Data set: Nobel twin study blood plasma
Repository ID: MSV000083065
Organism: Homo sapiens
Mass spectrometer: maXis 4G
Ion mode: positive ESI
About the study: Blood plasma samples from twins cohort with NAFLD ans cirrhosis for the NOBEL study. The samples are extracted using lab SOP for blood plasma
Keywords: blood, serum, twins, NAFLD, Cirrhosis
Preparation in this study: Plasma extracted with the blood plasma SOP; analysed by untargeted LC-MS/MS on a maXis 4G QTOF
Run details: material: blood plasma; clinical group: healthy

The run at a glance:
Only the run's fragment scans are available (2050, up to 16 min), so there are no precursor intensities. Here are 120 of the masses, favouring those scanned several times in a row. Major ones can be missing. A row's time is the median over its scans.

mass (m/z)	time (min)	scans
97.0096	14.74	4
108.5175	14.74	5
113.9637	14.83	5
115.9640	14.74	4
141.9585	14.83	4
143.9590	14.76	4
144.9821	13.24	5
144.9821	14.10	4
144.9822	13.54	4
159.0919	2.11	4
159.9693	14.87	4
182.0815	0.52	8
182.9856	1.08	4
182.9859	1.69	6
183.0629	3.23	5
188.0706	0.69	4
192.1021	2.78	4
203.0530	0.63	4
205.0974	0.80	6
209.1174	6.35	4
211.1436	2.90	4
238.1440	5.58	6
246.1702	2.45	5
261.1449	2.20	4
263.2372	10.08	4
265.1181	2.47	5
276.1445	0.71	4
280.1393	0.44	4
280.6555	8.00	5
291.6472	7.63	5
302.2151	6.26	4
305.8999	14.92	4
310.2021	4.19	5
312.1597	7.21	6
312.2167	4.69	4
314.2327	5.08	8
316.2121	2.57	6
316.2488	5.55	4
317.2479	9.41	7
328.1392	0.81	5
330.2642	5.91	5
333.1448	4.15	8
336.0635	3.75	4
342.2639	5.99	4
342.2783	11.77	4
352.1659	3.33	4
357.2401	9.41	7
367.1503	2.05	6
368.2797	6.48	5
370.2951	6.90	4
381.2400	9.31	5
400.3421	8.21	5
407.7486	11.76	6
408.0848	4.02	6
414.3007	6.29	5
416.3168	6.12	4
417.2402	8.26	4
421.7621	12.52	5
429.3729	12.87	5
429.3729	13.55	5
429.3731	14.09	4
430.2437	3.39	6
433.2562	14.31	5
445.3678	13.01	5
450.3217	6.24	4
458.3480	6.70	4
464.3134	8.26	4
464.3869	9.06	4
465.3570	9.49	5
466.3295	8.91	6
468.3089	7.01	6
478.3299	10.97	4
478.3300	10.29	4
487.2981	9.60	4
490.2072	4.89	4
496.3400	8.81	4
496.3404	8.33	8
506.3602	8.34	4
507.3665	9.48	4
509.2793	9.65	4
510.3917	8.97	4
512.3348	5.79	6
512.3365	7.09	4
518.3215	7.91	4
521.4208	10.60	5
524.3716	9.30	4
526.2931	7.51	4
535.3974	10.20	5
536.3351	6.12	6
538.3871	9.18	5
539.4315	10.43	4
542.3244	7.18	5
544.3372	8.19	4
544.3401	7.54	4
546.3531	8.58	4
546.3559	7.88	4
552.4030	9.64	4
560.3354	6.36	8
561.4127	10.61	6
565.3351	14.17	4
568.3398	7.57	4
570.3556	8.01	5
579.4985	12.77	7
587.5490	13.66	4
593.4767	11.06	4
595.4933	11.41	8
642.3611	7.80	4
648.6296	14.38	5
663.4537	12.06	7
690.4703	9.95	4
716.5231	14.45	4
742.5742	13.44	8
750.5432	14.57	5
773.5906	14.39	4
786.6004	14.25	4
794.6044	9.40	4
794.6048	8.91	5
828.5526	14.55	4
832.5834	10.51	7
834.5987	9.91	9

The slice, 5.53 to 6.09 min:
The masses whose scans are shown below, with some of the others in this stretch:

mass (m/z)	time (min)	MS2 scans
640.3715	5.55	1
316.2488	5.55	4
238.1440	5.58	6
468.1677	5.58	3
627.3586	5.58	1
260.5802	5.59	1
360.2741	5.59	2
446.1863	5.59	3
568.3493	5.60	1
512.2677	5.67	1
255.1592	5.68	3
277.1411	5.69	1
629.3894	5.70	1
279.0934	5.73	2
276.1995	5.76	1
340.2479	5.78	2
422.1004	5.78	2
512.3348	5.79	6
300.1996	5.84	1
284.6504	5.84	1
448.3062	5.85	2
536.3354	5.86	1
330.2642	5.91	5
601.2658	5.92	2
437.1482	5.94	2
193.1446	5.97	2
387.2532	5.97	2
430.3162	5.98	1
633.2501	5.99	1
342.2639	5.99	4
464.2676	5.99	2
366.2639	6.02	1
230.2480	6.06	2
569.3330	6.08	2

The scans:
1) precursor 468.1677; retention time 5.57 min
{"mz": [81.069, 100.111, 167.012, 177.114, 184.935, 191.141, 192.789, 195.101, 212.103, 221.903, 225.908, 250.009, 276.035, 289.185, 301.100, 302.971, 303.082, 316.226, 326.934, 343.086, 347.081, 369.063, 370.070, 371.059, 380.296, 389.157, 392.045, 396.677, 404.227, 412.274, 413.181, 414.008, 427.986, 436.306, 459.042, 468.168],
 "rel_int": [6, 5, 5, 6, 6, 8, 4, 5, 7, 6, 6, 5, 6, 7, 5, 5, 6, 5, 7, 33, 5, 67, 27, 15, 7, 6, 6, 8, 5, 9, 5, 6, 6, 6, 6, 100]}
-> C21H27N5NaO4S+; most likely C21H27N5O4S as [M+Na]+. No structure assigned. Likely class: Benzene and substituted derivatives.
Annotated peaks: 468.168: C21H27N5NaO4S+ precursor; 370.070: C15H15N4NaO4S+•; 369.063: C15H14N4NaO4S+ (C6H13N lost); 343.086: C16H15N4O3S+; 301.100: C16H17N2O2S+; 289.185: C18H27NS+•; 212.103: C9H14N3O3+; 195.101: C11H15O3+; 191.141: C11H20NaO+; 81.069: C6H9+

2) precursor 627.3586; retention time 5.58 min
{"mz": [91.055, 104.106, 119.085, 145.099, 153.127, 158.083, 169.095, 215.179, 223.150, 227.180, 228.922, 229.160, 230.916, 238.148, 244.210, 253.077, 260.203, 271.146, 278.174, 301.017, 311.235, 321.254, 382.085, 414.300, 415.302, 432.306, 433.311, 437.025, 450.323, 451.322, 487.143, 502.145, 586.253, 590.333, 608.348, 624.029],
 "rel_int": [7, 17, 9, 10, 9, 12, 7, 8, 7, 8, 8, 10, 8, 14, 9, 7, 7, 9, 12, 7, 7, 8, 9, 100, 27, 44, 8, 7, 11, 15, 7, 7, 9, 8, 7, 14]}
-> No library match. Formula: undetermined. By mass alone: 153.127 C10H17O+, 119.085 C9H11+, 104.106 C5H14NO+.

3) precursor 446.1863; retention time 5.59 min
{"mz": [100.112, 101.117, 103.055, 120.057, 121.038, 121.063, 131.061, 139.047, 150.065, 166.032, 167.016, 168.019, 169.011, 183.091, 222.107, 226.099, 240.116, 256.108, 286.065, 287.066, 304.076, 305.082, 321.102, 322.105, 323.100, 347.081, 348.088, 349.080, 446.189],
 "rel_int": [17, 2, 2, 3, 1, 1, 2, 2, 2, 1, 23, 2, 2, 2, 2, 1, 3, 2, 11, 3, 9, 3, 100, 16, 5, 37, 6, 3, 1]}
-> Elutes with scan 1, and together they fit one molecule, C21H27N5O4S, as [M+Na]+ there and [M+H]+ here. So this ion is probably C21H28N5O4S+.
Annotated peaks: 446.189: C21H28N5O4S+ precursor; 347.081: C15H15N4O4S+ (C6H13N lost); 304.076: C14H14N3O3S+; 286.065: C14H12N3O2S+; 167.016: C8H7O2S+; 100.112: C6H14N+

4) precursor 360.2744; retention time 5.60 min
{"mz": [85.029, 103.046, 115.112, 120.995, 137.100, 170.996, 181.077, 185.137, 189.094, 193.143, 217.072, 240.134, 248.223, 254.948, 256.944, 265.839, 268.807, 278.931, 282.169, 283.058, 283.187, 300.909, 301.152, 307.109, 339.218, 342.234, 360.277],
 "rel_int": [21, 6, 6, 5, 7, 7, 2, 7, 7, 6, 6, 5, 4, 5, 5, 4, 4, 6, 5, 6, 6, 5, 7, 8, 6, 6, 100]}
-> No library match. Formula: undetermined. By mass alone: 115.112 C7H15O+, 85.029 C4H5O2+.

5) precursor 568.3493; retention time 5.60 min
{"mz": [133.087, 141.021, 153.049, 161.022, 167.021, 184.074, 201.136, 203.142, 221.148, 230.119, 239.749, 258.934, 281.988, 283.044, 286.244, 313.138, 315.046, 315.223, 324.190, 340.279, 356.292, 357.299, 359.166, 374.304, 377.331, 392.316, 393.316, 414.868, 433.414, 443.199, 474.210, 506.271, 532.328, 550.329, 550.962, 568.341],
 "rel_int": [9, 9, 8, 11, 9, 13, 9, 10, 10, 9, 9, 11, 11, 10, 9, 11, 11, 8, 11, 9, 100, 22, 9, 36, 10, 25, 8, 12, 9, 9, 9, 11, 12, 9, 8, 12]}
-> Best ion formula, uncertain: C30H50NO9+. This scan alone may not settle the call.
Annotated peaks: 568.341: C30H50NO9+ precursor; 532.328: C30H46NO7+ (2 H2O lost); 393.316: C28H41O+; 392.316: C24H42NO3+; 374.304: C24H40NO2+; 357.299: C21H41O4+; 283.044: C12H11O8+; 203.142: C14H19O+; 161.022: C9H5O3+

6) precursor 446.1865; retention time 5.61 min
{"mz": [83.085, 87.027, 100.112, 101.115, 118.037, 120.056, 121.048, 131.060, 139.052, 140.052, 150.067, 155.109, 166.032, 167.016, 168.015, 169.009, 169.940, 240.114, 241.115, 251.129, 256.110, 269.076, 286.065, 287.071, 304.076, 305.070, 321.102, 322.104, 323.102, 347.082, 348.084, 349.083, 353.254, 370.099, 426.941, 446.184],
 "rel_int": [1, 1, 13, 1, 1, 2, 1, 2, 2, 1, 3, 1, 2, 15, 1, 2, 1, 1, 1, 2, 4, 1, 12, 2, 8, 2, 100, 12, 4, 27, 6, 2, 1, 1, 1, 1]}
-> Appears at about the same time as scan 1, and together they fit one molecule, C21H27N5O4S, as [M+Na]+ there and [M+H]+ here. That would make the ion C21H28N5O4S+.
Annotated peaks: 446.184: C21H28N5O4S+ precursor; 347.082: C15H15N4O4S+ (C6H13N lost); 323.102: C18H15N2O4+; 321.102: C14H17N4O3S+; 286.065: C14H12N3O2S+; 167.016: C8H7O2S+; 100.112: C6H14N+

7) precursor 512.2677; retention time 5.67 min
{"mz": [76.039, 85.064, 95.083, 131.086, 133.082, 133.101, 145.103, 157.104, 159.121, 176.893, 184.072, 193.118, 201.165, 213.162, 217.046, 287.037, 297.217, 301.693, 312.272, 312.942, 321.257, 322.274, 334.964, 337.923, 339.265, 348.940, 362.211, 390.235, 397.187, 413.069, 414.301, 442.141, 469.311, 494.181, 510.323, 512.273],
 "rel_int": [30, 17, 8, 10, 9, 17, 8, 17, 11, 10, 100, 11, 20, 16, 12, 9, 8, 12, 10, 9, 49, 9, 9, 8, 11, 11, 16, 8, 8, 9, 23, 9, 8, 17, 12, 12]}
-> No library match. Formula: undetermined. By mass alone: 133.101 C10H13+, 131.086 C10H11+, 76.039 C2H6NO2+.

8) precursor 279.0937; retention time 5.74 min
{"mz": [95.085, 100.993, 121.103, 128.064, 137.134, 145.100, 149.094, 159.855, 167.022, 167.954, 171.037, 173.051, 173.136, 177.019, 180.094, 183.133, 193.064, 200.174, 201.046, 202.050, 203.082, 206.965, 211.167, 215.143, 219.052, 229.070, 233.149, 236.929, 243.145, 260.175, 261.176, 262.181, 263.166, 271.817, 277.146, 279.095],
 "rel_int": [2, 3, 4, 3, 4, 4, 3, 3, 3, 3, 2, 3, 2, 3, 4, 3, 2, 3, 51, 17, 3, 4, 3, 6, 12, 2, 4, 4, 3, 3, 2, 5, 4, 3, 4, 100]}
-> [M+H]+ of C18H15OP; best candidate, uncertain: Triphenylphosphine oxide, O=P(c1ccccc1)(c1ccccc1)c1ccccc1. Likely class: Benzene and substituted derivatives.
Annotated peaks: 279.095: C18H16OP+ precursor; 201.046: C12H10OP+ (C6H6 lost)
Ranked candidates for C18H15OP [M+H]+: Triphenylphosphine oxide, O=P(c1ccccc1)(c1ccccc1)c1ccccc1 (56%); none of these (44%)

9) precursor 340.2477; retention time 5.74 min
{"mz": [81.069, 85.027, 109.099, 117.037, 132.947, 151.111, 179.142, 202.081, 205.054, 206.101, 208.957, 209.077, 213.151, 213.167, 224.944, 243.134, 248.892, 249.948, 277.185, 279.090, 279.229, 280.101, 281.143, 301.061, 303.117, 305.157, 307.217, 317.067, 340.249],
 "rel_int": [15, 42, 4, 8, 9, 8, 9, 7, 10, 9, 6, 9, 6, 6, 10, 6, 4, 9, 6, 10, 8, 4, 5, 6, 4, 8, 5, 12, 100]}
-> Ion formula C19H34NO4+; adduct and structure open. This scan alone may not settle the call.

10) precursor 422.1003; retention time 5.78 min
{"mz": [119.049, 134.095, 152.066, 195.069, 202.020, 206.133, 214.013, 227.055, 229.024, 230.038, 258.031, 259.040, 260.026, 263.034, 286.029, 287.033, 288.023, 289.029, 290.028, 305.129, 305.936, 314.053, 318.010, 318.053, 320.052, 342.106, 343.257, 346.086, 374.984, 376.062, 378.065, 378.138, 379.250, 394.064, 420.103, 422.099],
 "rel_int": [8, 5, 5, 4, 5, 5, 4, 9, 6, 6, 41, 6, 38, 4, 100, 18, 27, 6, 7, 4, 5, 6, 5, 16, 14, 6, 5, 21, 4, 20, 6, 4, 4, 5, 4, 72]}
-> [M+H]+ of C20H20ClNO7; best candidate, uncertain: O-Des[2-aminoethyl]-O-carboxymethyl dehydroamlodipine, CCOC(=O)c1c(COCC(=O)O)nc(C)c(C(=O)OC)c1-c1ccccc1Cl.

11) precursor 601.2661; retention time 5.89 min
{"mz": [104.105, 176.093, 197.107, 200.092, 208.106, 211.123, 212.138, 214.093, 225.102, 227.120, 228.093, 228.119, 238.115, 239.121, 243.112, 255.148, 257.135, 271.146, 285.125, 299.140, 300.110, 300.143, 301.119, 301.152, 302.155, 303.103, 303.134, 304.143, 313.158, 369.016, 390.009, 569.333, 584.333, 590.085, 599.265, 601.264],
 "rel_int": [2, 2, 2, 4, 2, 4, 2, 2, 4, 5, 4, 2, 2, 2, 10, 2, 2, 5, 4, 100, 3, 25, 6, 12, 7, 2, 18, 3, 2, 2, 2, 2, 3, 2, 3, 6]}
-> Ion formula C33H37N4O7+; adduct and structure open. Likely class: Tetrapyrroles and derivatives.
Annotated peaks: 601.264: C33H37N4O7+ precursor; 303.134: C16H19N2O4+; 302.155: C21H20NO+; 301.152: C14H23NO6+•; 301.119: C16H17N2O4+; 299.140: C17H19N2O3+; 243.112: C14H15N2O2+

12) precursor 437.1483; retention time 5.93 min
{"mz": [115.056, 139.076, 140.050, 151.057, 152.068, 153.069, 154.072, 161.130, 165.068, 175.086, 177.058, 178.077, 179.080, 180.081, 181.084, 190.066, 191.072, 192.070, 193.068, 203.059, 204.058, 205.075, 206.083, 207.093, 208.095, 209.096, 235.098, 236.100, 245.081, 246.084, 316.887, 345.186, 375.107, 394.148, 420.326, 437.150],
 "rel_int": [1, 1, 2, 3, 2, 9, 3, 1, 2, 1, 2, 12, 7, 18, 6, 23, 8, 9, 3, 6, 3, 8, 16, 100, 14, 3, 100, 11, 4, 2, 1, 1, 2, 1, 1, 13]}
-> [M+H]+ of Losartan carboxylic acid (C22H21ClN6O2); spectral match. CCCCc1nc(Cl)c(C(=O)O)n1Cc1ccc(-c2ccccc2-c2nn[nH]n2)cc1. Belongs to Benzenoids > Benzene and substituted derivatives.
Annotated peaks: 437.150: C22H22ClN6O2+ precursor; 235.098: C14H11N4+ from *Cc1ccc(-c2ccccc2-c2nn[nH]n2)cc1; 207.093: C13H16Cl+; 205.075: C14H9N2+; 203.059: C8H12ClN2O2+ from *n1c(CCCC)nc(Cl)c1C(=O)O; 190.066: C14H8N+; 180.081: C13H10N+; 178.077: C14H10+•; 165.068: C7H14ClO2+; 153.069: C6H14ClO2+; 140.050: C10H6N+

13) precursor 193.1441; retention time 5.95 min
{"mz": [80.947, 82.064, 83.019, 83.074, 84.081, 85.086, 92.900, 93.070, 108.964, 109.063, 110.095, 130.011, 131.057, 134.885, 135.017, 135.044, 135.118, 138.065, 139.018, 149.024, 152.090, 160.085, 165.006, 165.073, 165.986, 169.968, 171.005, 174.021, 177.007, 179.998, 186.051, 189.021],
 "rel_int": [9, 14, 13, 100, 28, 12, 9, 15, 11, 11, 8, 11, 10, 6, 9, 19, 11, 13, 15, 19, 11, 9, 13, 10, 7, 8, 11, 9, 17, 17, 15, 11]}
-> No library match. Formula: undetermined. By mass alone: 84.081 C5H10N+.

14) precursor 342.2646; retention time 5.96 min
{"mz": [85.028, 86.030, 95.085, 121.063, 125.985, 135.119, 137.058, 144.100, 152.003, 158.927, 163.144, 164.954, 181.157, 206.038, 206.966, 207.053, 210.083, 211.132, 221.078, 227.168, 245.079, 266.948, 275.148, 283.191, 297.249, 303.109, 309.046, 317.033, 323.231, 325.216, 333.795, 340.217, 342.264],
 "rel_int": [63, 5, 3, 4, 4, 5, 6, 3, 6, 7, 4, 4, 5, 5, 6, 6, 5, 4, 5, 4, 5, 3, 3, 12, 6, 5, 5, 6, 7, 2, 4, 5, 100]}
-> Fragments are those of a acylcarnitine. Mass fits CAR 12:1, C19H35NO4, as [M+H]+.
Annotated peaks: 342.264: C19H36NO4+ precursor; 283.191: C16H27O4+ (C3H9N lost); 211.132: C12H19O3+; 95.085: C7H11+; 85.028: C4H5O2+

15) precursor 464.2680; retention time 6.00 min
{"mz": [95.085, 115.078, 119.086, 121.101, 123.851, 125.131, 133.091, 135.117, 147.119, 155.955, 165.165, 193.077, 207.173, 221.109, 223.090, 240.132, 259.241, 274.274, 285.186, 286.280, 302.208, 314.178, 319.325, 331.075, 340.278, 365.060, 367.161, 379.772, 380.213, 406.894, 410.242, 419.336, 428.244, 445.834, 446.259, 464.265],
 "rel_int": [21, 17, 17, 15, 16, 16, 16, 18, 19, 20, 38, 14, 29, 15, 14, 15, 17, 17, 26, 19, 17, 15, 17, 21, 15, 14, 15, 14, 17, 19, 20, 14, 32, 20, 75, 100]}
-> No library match. Formula: undetermined. By mass alone: 135.117 C10H15+, 121.101 C9H13+, 119.086 C9H11+, 95.085 C7H11+.

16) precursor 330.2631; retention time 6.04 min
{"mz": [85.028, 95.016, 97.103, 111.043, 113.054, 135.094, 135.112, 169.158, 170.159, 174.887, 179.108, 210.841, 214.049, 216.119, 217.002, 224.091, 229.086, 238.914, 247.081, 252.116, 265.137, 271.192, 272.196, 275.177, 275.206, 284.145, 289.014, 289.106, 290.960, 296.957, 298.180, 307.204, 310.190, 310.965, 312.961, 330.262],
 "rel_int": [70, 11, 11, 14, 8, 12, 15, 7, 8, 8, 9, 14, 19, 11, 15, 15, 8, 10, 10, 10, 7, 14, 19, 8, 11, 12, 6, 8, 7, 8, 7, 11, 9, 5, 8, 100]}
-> Ion formula C18H36NO4+; adduct and structure open. This scan alone may not settle the call.

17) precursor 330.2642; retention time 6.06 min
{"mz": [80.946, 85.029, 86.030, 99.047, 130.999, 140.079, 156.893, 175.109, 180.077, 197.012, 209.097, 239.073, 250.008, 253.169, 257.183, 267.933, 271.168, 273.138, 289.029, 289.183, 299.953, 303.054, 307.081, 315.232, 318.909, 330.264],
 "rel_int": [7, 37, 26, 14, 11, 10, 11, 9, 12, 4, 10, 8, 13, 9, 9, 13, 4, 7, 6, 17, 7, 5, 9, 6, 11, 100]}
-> Best ion formula, uncertain: C18H36NO4+.

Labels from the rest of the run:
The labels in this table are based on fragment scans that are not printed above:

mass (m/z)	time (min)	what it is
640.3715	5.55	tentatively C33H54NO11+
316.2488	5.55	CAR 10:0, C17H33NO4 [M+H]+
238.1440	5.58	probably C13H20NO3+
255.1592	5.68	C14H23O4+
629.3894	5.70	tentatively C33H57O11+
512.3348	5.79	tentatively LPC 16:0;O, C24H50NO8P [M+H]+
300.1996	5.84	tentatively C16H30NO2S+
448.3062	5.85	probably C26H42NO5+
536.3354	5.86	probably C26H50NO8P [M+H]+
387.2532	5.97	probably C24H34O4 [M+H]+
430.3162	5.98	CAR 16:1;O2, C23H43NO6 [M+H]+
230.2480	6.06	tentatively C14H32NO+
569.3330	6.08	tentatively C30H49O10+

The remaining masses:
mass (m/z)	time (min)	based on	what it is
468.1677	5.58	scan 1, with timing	probably [M+Na]+ of the molecule that gives 446.1863 (C21H27N5O4S)
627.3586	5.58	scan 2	unassigned
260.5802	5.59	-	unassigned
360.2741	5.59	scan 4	unassigned
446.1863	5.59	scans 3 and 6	probably C21H27N5O4S [M+H]+
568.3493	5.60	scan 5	tentatively C30H50NO9+
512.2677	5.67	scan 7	unassigned
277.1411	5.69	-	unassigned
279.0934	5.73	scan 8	tentatively Triphenylphosphine oxide, C18H15OP [M+H]+, usually a lab contaminant
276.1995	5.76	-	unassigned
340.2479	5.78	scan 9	probably C19H34NO4+
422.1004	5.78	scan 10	tentatively O-Des[2-aminoethyl]-O-carboxymethyl dehydroamlodipine, C20H20ClNO7 [M+H]+
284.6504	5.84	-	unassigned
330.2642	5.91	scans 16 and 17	probably C18H36NO4+
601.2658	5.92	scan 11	C33H37N4O7+
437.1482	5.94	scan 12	putatively Losartan carboxylic acid, C22H21ClN6O2 [M+H]+
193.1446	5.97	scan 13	unassigned
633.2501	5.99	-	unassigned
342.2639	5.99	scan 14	CAR 12:1, C19H35NO4 [M+H]+
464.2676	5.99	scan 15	unassigned
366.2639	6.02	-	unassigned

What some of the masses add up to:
- At 5.59 min, 2 masses probably come from one molecule, C21H27N5O4S: 446.1863 [M+H]+ and 468.1677 [M+Na]+.